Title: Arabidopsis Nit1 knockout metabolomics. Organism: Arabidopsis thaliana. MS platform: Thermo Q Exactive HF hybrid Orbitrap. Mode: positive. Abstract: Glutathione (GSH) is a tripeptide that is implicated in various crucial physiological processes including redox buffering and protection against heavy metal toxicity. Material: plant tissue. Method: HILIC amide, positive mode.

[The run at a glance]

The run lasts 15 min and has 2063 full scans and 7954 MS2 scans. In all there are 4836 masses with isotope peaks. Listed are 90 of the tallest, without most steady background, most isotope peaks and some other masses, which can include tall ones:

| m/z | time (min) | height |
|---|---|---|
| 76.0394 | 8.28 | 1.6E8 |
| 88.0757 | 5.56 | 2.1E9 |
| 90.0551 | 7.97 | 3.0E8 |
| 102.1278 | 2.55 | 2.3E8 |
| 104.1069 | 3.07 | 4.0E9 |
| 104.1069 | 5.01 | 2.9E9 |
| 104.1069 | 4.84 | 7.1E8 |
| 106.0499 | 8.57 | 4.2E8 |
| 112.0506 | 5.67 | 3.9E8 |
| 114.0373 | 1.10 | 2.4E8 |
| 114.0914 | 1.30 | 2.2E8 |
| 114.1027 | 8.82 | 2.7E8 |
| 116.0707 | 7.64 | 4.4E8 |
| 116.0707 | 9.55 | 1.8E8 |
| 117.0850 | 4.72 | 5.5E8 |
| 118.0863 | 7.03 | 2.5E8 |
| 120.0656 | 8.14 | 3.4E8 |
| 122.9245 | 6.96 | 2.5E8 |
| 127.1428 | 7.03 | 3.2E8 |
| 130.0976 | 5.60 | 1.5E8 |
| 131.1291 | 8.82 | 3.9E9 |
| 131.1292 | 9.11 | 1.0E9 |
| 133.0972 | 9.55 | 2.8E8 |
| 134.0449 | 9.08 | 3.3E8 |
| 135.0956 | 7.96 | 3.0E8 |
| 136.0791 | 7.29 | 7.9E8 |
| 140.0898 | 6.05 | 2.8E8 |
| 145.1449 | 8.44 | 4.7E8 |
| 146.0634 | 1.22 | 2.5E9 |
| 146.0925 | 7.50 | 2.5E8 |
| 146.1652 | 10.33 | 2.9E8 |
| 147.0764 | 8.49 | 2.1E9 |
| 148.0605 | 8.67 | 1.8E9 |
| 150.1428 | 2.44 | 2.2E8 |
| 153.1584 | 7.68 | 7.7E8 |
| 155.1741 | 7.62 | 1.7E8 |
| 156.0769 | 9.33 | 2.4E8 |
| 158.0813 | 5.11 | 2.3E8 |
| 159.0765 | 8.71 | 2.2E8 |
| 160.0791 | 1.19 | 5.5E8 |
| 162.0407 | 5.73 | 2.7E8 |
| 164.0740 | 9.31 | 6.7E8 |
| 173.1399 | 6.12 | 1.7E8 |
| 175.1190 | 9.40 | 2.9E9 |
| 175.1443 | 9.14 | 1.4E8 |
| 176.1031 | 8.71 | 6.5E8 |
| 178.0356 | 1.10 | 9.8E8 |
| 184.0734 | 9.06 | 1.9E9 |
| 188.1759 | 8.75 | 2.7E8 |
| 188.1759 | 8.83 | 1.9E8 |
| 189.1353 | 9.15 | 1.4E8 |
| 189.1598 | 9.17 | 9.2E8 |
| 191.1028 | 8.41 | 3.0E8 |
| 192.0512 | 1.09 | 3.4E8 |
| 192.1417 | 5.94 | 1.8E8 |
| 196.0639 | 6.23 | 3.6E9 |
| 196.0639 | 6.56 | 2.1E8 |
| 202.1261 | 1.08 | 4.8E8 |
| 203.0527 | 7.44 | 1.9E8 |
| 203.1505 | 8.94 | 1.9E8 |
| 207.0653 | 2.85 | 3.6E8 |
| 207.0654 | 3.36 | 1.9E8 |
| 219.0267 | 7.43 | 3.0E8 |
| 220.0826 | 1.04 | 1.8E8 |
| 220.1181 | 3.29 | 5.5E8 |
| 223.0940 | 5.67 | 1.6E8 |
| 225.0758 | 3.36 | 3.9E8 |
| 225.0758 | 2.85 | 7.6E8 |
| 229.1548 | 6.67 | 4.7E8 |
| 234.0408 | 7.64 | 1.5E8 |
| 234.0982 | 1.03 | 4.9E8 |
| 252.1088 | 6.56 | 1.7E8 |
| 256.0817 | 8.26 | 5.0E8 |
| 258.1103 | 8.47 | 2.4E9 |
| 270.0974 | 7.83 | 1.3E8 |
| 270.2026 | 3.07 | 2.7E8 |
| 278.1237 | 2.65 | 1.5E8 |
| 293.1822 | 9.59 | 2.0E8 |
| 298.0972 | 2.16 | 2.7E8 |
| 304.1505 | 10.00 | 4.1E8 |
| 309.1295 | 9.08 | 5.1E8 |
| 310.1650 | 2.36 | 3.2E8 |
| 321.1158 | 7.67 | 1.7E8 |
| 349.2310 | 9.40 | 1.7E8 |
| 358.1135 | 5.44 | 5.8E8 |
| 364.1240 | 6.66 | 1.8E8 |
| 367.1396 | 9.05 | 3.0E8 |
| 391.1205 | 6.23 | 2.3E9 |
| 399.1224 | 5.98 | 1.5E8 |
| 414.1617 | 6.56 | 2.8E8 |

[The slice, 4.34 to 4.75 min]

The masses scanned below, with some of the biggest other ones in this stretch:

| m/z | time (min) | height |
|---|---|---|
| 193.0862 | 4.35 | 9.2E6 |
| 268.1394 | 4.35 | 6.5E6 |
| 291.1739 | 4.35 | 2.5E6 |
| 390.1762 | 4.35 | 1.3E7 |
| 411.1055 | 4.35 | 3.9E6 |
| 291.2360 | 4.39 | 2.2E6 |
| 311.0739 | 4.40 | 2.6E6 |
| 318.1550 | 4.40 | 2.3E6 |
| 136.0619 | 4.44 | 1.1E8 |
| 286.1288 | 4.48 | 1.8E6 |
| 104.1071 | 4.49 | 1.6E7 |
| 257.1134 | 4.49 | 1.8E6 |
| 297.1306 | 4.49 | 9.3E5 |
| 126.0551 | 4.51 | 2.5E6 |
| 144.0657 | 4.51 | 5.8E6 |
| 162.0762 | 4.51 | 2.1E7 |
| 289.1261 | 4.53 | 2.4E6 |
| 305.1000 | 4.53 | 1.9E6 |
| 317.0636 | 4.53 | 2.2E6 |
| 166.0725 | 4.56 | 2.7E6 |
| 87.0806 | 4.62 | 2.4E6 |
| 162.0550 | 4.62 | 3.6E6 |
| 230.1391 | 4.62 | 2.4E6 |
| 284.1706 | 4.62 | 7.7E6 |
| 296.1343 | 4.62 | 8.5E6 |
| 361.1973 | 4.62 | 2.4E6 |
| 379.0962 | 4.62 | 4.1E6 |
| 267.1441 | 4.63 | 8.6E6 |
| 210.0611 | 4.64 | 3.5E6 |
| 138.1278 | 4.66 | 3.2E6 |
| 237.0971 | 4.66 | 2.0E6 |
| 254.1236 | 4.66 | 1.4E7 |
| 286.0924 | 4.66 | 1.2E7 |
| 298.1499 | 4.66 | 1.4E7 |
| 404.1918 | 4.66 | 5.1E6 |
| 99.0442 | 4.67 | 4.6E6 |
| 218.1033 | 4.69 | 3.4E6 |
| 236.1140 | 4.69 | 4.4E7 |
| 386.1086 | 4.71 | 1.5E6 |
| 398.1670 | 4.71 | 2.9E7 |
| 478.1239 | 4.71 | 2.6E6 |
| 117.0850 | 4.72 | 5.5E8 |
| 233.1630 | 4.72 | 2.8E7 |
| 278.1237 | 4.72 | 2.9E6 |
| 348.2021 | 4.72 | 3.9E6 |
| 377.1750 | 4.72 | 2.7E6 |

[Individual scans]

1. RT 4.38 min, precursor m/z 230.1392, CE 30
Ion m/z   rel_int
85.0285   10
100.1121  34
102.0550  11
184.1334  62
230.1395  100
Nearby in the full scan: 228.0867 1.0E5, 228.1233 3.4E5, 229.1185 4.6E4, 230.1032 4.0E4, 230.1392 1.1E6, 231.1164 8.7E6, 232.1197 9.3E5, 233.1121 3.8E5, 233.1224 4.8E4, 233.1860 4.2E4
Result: [M+H]+ of C11H19NO4; best candidate, uncertain: 2-(cyclohexylamino)pentanedioic acid, O=C(O)CCC(NC1CCCCC1)C(=O)O. Estimated probability 0.61.
Assigned peaks: m/z 230.1395 C11H20NO4+ (precursor); m/z 184.1334 C10H18NO2+ (loss of CH2O2); m/z 102.0550 C4H8NO2+ (loss of C7H12O2); m/z 100.1121 C6H14N+ (loss of C5H6O4); m/z 85.0285 C4H5O2+ (loss of C7H15NO2)
Possible structures for C11H19NO4 [M+H]+ (probability): 2-(cyclohexylamino)pentanedioic acid, O=C(O)CCC(NC1CCCCC1)C(=O)O: 61%; other: 39%

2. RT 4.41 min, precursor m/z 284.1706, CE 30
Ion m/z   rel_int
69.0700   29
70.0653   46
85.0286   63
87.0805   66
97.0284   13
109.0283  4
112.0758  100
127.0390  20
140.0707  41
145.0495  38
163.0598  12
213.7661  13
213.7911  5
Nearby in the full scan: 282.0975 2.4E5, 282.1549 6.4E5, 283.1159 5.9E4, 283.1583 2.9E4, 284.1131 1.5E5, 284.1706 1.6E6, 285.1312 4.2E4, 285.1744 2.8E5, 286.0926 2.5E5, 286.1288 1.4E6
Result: The ion is C11H26NO7+. Estimated probability 1.00. Class: Fatty Acyls.
Assigned peaks: m/z 145.0495 C6H9O4+; m/z 127.0390 C6H7O3+; m/z 109.0283 C6H5O2+; m/z 97.0284 C5H5O2+; m/z 87.0805 C5H11O+ (loss of C6H15NO6); m/z 85.0286 C4H5O2+; m/z 69.0700 C5H9+

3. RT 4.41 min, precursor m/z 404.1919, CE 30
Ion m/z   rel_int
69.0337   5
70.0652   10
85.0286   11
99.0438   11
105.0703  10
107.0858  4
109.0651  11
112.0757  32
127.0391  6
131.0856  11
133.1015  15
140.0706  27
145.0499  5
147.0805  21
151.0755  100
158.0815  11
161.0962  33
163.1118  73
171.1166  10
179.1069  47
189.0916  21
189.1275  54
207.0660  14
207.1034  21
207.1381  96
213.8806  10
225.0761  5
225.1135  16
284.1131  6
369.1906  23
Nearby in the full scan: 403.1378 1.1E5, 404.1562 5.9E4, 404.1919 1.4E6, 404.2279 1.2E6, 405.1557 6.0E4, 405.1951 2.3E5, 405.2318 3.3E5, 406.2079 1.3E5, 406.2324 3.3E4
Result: The ion is C18H30NO9+. Estimated probability 0.94.
Assigned peaks: m/z 284.1131 C13H18NO6+ (loss of C5H12O3); m/z 225.0761 C11H13O5+ (loss of C7H17NO4); m/z 207.1381 C13H19O2+ (loss of C5H11NO7); m/z 207.1034 C15H13N+•; m/z 207.0660 C11H11O4+; m/z 189.1275 C13H17O+; m/z 189.0916 C12H13O2+; m/z 179.1069 C11H15O2+; m/z 171.1166 C13H15+; m/z 163.1118 C11H15O+; m/z 161.0962 C11H13O+; m/z 158.0815 C7H12NO3+; m/z 151.0755 C9H11O2+; m/z 147.0805 C10H11O+; m/z 145.0499 C6H9O4+; m/z 133.1015 C10H13+; m/z 131.0856 C10H11+; m/z 127.0391 C6H7O3+; m/z 109.0651 C7H9O+; m/z 107.0858 C8H11+; m/z 105.0703 C8H9+; m/z 99.0438 C5H7O2+; m/z 85.0286 C4H5O2+; m/z 69.0337 C4H5O+

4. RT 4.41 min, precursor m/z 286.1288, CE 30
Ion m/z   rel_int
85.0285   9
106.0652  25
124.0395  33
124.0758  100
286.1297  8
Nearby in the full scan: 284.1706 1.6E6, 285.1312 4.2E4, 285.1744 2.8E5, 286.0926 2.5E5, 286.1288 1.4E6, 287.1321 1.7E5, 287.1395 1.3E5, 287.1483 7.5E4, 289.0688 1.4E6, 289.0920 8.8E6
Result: C13H20NO6+; most likely C13H19NO6 as [M+H]+. No structure assigned. Estimated probability 0.96.
Assigned peaks: m/z 286.1297 C13H20NO6+ (precursor); m/z 124.0758 C7H10NO+ (loss of C6H10O5); m/z 124.0395 C6H6NO2+ (loss of C7H14O4); m/z 106.0652 C7H8N+ (loss of C6H12O6); m/z 85.0285 C4H5O2+
Possible structures for C13H19NO6 [M+H]+ (probability): OCC1OC(OCCc2ccccn2)C(O)C(O)C1O (in silico): 19%; other: 81%

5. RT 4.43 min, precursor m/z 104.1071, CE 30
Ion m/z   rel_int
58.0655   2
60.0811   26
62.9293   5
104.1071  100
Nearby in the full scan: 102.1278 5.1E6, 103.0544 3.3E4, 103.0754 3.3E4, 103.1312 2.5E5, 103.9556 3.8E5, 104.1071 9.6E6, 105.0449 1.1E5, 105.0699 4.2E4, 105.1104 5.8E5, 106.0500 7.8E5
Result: [M]+ of C5H14NO: Choline, C[N+](C)(C)CCO. Estimated probability 0.92. Class: Organonitrogen compounds.
Assigned peaks: m/z 104.1071 C5H14NO+ (precursor); m/z 60.0811 C3H10N+ protonated trimethylamine; m/z 58.0655 C3H8N+ dimethyliminium
Possible structures for C5H14NO [M]+ (probability): Choline, C[N+](C)(C)CCO: 92%; other: 8%

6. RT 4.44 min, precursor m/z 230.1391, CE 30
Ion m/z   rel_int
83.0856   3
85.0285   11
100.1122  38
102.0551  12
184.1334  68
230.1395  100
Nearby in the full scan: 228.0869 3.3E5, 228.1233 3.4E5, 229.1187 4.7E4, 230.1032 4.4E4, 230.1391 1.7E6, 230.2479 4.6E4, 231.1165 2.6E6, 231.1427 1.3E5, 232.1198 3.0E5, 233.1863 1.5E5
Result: [M+H]+ of C11H19NO4; best candidate, uncertain: 2-(cyclohexylamino)pentanedioic acid, O=C(O)CCC(NC1CCCCC1)C(=O)O. Estimated probability 0.61.
Assigned peaks: m/z 230.1395 C11H20NO4+ (precursor); m/z 184.1334 C10H18NO2+ (loss of CH2O2); m/z 102.0551 C4H8NO2+ (loss of C7H12O2); m/z 100.1122 C6H14N+ (loss of C5H6O4); m/z 85.0285 C4H5O2+ (loss of C7H15NO2); m/z 83.0856 C6H11+ (loss of C5H9NO4)
Possible structures for C11H19NO4 [M+H]+ (probability): 2-(cyclohexylamino)pentanedioic acid, O=C(O)CCC(NC1CCCCC1)C(=O)O: 61%; other: 39%

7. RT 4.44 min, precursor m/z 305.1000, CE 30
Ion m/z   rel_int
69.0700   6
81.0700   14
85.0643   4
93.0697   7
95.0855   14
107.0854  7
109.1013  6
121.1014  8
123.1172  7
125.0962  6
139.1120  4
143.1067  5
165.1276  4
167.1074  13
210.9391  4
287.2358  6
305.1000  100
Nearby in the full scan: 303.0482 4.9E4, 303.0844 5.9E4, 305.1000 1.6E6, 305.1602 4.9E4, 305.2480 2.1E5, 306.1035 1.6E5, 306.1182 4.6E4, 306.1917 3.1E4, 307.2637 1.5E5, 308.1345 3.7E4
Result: C14H18NaO6+; most likely C14H18O6 as [M+Na]+. No structure assigned. This scan alone may not settle the call. Estimated probability 0.72.
Assigned peaks: m/z 305.1000 C14H18NaO6+ (precursor); m/z 167.1074 C10H15O2+ (loss of C4H3NaO4); m/z 165.1276 C11H17O+ (loss of C3HNaO5); m/z 143.1067 C8H15O2+ (loss of C6H3NaO4); m/z 139.1120 C9H15O+ (loss of C5H3NaO5); m/z 125.0962 C8H13O+ (loss of C6H5NaO5); m/z 123.1172 C9H15+ (loss of C5H3NaO6); m/z 121.1014 C9H13+ (loss of C5H5NaO6); m/z 109.1013 C8H13+ (loss of C6H5NaO6); m/z 107.0854 C8H11+ (loss of C6H7NaO6); m/z 95.0855 C7H11+; m/z 93.0697 C7H9+; m/z 85.0643 C5H9O+; m/z 81.0700 C6H9+; m/z 69.0700 C5H9+

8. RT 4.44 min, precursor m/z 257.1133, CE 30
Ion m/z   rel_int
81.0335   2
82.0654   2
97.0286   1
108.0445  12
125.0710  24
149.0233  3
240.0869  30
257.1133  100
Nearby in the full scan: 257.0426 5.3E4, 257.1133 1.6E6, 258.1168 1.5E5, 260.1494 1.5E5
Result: [M+H]+ of C11H16N2O5; best candidate, uncertain: 1-(beta-Ribofuranosyl)-1,4-dihydronicotinamide, NC(=O)C1=CN(C2OC(CO)C(O)C2O)C=CC1. Estimated probability 0.59.
Assigned peaks: m/z 257.1133 C11H17N2O5+ (precursor); m/z 240.0869 C11H14NO5+ (loss of NH3); m/z 149.0233 C8H5O3+; m/z 125.0710 C6H9N2O+ (loss of C5H8O4); m/z 108.0445 C6H6NO+ (loss of C5H11NO4); m/z 97.0286 C5H5O2+ (loss of C6H12N2O3); m/z 82.0654 C5H8N+ (loss of C6H9NO5); m/z 81.0335 C5H5O+ (loss of C6H12N2O4)
Possible structures for C11H16N2O5 [M+H]+ (probability): 1-(beta-Ribofuranosyl)-1,4-dihydronicotinamide, NC(=O)C1=CN(C2OC(CO)C(O)C2O)C=CC1: 59%; NC(=O)C1=CN(C2(O)COC(CO)C2O)C=CC1: 3%; other: 38%

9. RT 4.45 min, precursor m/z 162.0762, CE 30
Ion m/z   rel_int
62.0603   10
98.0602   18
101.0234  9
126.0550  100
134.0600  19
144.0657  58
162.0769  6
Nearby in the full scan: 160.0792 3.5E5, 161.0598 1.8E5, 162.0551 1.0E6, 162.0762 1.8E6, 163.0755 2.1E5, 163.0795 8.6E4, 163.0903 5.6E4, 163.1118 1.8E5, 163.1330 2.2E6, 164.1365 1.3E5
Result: C6H12NO4+; most likely C6H11NO4 as [M+H]+. No structure assigned. Estimated probability 1.00.
Assigned peaks: m/z 162.0769 C6H12NO4+ (precursor); m/z 144.0657 C6H10NO3+ (loss of H2O); m/z 126.0550 C6H8NO2+ (loss of 2 H2O); m/z 101.0234 C4H5O3+ (loss of C2H7NO); m/z 98.0602 C5H8NO+ (loss of CH2O2 + H2O); m/z 62.0603 C2H8NO+ (loss of C4H4O3)
Possible structures for C6H11NO4 [M+H]+ (probability): 4-(2-hydroxyethylamino)-4-oxobutanoic acid, O=C(O)CCC(=O)NCCO: 32%; 4-(2-aminoethoxy)-4-oxobutanoic acid, NCCOC(=O)CCC(=O)O: 10%; other: 58%

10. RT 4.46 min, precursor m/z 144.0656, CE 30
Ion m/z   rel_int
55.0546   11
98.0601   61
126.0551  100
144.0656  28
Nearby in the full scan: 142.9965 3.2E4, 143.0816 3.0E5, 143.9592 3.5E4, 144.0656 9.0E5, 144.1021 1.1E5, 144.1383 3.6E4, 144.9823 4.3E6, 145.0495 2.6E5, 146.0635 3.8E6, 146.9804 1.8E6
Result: The ion is C6H10NO3+. Estimated probability 1.00.
Assigned peaks: m/z 144.0656 C6H10NO3+ (precursor); m/z 126.0551 C6H8NO2+ (loss of H2O); m/z 98.0601 C5H8NO+ (loss of CH2O2); m/z 55.0546 C4H7+ (loss of C2H3NO3)

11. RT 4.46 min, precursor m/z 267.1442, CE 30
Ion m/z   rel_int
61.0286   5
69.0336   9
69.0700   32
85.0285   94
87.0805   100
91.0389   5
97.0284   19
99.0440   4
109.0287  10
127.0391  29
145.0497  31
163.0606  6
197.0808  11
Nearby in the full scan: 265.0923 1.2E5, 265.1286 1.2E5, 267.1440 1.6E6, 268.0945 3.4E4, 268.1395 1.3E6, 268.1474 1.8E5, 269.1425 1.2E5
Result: C11H23O7+; most likely C11H22O7 as [M+H]+. No structure assigned. Estimated probability 0.99. Class: Fatty Acyls.
Assigned peaks: m/z 197.0808 C10H13O4+; m/z 163.0606 C6H11O5+ (loss of C5H12O2); m/z 145.0497 C6H9O4+; m/z 127.0391 C6H7O3+; m/z 109.0287 C6H5O2+; m/z 99.0440 C5H7O2+; m/z 97.0284 C5H5O2+; m/z 91.0389 C3H7O3+ (loss of C8H16O4); m/z 87.0805 C5H11O+ (loss of C6H12O6); m/z 85.0285 C4H5O2+; m/z 69.0700 C5H9+ (loss of C6H14O7); m/z 69.0336 C4H5O+; m/z 61.0286 C2H5O2+
Possible structures for C11H22O7 [M+H]+ (probability): 2-(hydroxymethyl)-6-(4-hydroxypentoxy)oxane-3,4,5-triol, CC(O)CCCOC1OC(CO)C(O)C(O)C1O: 15%; CC(CCO)COC1OC(CO)C(O)C(O)C1O (in silico): 3%; other: 82%

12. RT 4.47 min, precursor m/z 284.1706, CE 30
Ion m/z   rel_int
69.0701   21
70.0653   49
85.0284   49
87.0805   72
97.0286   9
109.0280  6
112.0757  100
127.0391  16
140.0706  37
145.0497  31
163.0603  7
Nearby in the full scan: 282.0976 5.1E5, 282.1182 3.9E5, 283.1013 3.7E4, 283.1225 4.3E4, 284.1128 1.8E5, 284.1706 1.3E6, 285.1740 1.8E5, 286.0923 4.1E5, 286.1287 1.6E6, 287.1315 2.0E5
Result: Elutes with scan 11, and together they fit one molecule, C11H22O7, as [M+H]+ there and [M+NH4]+ here. So this ion is probably C11H26NO7+.
Assigned peaks: m/z 145.0497 C6H9O4+; m/z 127.0391 C6H7O3+; m/z 109.0280 C6H5O2+; m/z 97.0286 C5H5O2+; m/z 87.0805 C5H11O+ (loss of C6H15NO6); m/z 85.0284 C4H5O2+; m/z 69.0701 C5H9+

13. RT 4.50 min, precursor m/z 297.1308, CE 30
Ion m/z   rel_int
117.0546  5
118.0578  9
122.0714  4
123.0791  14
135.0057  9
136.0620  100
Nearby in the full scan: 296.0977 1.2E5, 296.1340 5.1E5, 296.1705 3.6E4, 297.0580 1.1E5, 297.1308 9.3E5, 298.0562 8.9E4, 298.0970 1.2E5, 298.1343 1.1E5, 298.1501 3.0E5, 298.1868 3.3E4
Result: Tentative formulas, best first: C11H17N6O4+ 0.61. The first would be C11H16N6O4 as [M+H]+. Assuming C11H17N6O4+: fragment formulas: 136.0620 C5H6N5+, 122.0714 C6H8N3+, 117.0546 C5H9O3+.

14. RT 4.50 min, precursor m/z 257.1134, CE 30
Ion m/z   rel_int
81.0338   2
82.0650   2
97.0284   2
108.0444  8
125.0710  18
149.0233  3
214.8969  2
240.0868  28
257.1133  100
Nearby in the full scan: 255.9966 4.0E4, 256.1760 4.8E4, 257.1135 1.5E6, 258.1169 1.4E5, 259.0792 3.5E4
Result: [M+H]+ of C11H16N2O5; best candidate, uncertain: 1-(beta-Ribofuranosyl)-1,4-dihydronicotinamide, NC(=O)C1=CN(C2OC(CO)C(O)C2O)C=CC1. Estimated probability 0.59.
Assigned peaks: m/z 257.1133 C11H17N2O5+ (precursor); m/z 240.0868 C11H14NO5+ (loss of NH3); m/z 149.0233 C8H5O3+; m/z 125.0710 C6H9N2O+ (loss of C5H8O4); m/z 108.0444 C6H6NO+ (loss of C5H11NO4); m/z 97.0284 C5H5O2+ (loss of C6H12N2O3); m/z 82.0650 C5H8N+ (loss of C6H9NO5); m/z 81.0338 C5H5O+ (loss of C6H12N2O4)
Possible structures for C11H16N2O5 [M+H]+ (probability): 1-(beta-Ribofuranosyl)-1,4-dihydronicotinamide, NC(=O)C1=CN(C2OC(CO)C(O)C2O)C=CC1: 59%; NC(=O)C1=CN(C2(O)COC(CO)C2O)C=CC1: 3%; other: 38%

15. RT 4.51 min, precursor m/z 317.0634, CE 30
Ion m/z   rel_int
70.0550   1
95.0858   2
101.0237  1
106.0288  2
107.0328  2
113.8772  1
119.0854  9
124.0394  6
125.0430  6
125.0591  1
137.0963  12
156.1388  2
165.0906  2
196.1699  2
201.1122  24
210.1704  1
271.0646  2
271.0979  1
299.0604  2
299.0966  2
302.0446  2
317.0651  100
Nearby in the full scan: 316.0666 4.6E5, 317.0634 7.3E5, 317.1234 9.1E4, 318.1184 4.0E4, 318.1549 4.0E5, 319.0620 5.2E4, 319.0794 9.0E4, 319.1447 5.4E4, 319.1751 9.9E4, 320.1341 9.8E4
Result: C11H18KO8+; most likely C11H18O8 as [M+K]+. No structure assigned. Another ion of the same compound would help confirm this. Estimated probability 0.92.
Assigned peaks: m/z 317.0651 C11H18KO8+ (precursor); m/z 165.0906 C10H13O2+; m/z 137.0963 C9H13O+ (loss of C2H5KO7); m/z 125.0591 C7H9O2+ (loss of C4H9KO6); m/z 119.0854 C9H11+; m/z 101.0237 C4H5O3+; m/z 95.0858 C7H11+

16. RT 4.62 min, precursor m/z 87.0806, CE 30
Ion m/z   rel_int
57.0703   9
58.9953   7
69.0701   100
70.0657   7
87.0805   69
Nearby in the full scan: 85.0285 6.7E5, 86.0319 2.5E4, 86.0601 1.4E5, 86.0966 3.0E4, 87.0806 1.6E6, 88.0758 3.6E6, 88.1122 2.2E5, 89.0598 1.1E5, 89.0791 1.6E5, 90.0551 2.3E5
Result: Appears at about the same time as scan 11, whose fragments include this mass, so it may be a piece broken off in the ion source. From this scan alone: The ion is C5H11O+. Possibly formed in the source. Estimated probability 1.00.
Assigned peaks: m/z 87.0805 C5H11O+ (precursor); m/z 69.0701 C5H9+ (loss of H2O); m/z 57.0703 C4H9+ (loss of CH2O)

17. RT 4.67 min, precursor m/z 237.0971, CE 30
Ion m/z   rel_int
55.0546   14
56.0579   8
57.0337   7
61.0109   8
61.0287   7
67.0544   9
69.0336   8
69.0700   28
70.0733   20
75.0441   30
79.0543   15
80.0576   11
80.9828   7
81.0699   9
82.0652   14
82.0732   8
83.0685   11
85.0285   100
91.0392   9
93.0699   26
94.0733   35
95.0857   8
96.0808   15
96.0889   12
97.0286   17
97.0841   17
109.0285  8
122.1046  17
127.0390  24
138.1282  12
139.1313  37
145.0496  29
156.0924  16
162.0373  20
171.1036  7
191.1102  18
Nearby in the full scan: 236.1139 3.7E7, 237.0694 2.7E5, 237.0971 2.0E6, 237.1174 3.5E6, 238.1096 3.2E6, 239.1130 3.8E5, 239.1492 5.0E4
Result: The ion is C9H17O7+. Another ion of the same compound would help confirm this. Estimated probability 0.96.
Assigned peaks: m/z 145.0496 C6H9O4+ (loss of C3H8O3); m/z 127.0390 C6H7O3+; m/z 109.0285 C6H5O2+; m/z 97.0286 C5H5O2+; m/z 95.0857 C7H11+ (loss of C2H6O7); m/z 93.0699 C7H9+; m/z 91.0392 C3H7O3+ (loss of C6H10O4); m/z 85.0285 C4H5O2+ (loss of C5H12O5); m/z 81.0699 C6H9+ (loss of C3H8O7); m/z 79.0543 C6H7+; m/z 75.0441 C3H7O2+ (loss of C6H10O5); m/z 69.0700 C5H9+ (loss of C4H8O7); m/z 69.0336 C4H5O+ (loss of C5H12O6); m/z 67.0544 C5H7+ (loss of C4H10O7); m/z 61.0287 C2H5O2+ (loss of C7H12O5); m/z 57.0337 C3H5O+ (loss of C6H12O6); m/z 55.0546 C4H7+ (loss of C5H10O7)

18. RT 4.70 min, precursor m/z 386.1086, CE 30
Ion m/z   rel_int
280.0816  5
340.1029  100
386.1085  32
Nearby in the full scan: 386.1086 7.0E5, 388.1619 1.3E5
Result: The ion is C16H20NO10+. Estimated probability 0.98.
Assigned peaks: m/z 386.1085 C16H20NO10+ (precursor); m/z 340.1029 C15H18NO8+ (loss of CH2O2); m/z 280.0816 C13H14NO6+ (loss of C3H6O4)

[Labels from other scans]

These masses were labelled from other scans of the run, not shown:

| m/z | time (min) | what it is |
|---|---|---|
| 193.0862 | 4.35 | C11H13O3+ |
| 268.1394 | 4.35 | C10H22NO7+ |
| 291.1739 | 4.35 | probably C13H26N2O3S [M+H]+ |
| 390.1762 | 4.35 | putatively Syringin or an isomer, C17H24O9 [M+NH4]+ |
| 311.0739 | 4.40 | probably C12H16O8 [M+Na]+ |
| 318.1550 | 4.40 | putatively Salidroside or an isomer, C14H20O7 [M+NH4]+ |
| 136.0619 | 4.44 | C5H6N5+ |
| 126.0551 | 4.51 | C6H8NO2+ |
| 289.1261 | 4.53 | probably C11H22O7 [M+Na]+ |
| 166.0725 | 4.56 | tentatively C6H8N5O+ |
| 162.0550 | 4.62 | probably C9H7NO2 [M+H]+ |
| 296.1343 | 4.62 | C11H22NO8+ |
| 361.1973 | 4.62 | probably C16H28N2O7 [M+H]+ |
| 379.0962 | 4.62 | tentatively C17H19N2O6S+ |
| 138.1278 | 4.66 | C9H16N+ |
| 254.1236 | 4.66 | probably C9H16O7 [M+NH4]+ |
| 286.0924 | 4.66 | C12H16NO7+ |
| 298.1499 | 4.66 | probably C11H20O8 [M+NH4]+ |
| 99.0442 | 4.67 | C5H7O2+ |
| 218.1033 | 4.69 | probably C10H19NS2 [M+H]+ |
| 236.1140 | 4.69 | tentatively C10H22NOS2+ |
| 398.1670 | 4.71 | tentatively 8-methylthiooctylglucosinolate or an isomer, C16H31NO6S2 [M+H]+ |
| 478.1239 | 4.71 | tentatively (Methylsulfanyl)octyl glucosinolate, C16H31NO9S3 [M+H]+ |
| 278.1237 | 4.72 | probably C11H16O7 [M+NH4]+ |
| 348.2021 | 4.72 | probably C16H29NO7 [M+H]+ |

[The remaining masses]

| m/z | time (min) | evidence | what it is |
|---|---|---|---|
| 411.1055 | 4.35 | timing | probably [M+K]+ of the molecule that gives 390.1762 (putatively Syringin or an isomer) |
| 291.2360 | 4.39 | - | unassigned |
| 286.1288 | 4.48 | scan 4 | probably C13H19NO6 [M+H]+ |
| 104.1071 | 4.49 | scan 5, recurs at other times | Choline, C5H14NO [M]+ (perhaps background, or a peak's tail) |
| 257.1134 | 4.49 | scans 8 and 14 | tentatively 1-(beta-Ribofuranosyl)-1,4-dihydronicotinamide, C11H16N2O5 [M+H]+ |
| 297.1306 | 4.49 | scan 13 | unassigned |
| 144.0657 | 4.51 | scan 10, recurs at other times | C6H10NO3+ (perhaps background, or a peak's tail) |
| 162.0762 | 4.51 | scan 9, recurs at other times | probably C6H11NO4 [M+H]+ (perhaps background, or a peak's tail) |
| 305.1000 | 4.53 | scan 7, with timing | probably C14H18O6 [M+Na]+, though it may just be [M+K]+ of the molecule that gives 289.1261 (C11H22O7) |
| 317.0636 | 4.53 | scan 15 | probably C11H18O8 [M+K]+ |
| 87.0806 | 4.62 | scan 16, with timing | C5H11O+, probably an in-source fragment of the molecule that gives 267.1441 (C11H22O7) |
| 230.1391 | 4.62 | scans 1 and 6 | tentatively 2-(cyclohexylamino)pentanedioic acid, C11H19NO4 [M+H]+ |
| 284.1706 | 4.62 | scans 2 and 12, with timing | probably [M+NH4]+ of the molecule that gives 267.1441 (C11H22O7) |
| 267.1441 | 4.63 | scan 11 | probably C11H22O7 [M+H]+ |
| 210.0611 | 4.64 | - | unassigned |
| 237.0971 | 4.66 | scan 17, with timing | probably [M+H]+ of the molecule that gives 254.1236 (C9H16O7) |
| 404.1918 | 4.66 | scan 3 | C18H30NO9+ |
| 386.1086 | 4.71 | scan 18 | C16H20NO10+ |
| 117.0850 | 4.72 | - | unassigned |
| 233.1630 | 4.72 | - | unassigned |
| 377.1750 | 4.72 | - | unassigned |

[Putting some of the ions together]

- At 4.35 min, 2 masses probably come from one molecule, putatively Syringin or an isomer (C17H24O9): 390.1762 [M+NH4]+ and 411.1055 [M+K]+.
- At 4.63 min, 3 masses probably come from one molecule, C11H22O7: 267.1441 [M+H]+, 284.1706 [M+NH4]+ and 87.0806 fragment.
- At 4.66 min, 2 masses probably come from one molecule, C9H16O7: 254.1236 [M+NH4]+ and 237.0971 [M+H]+.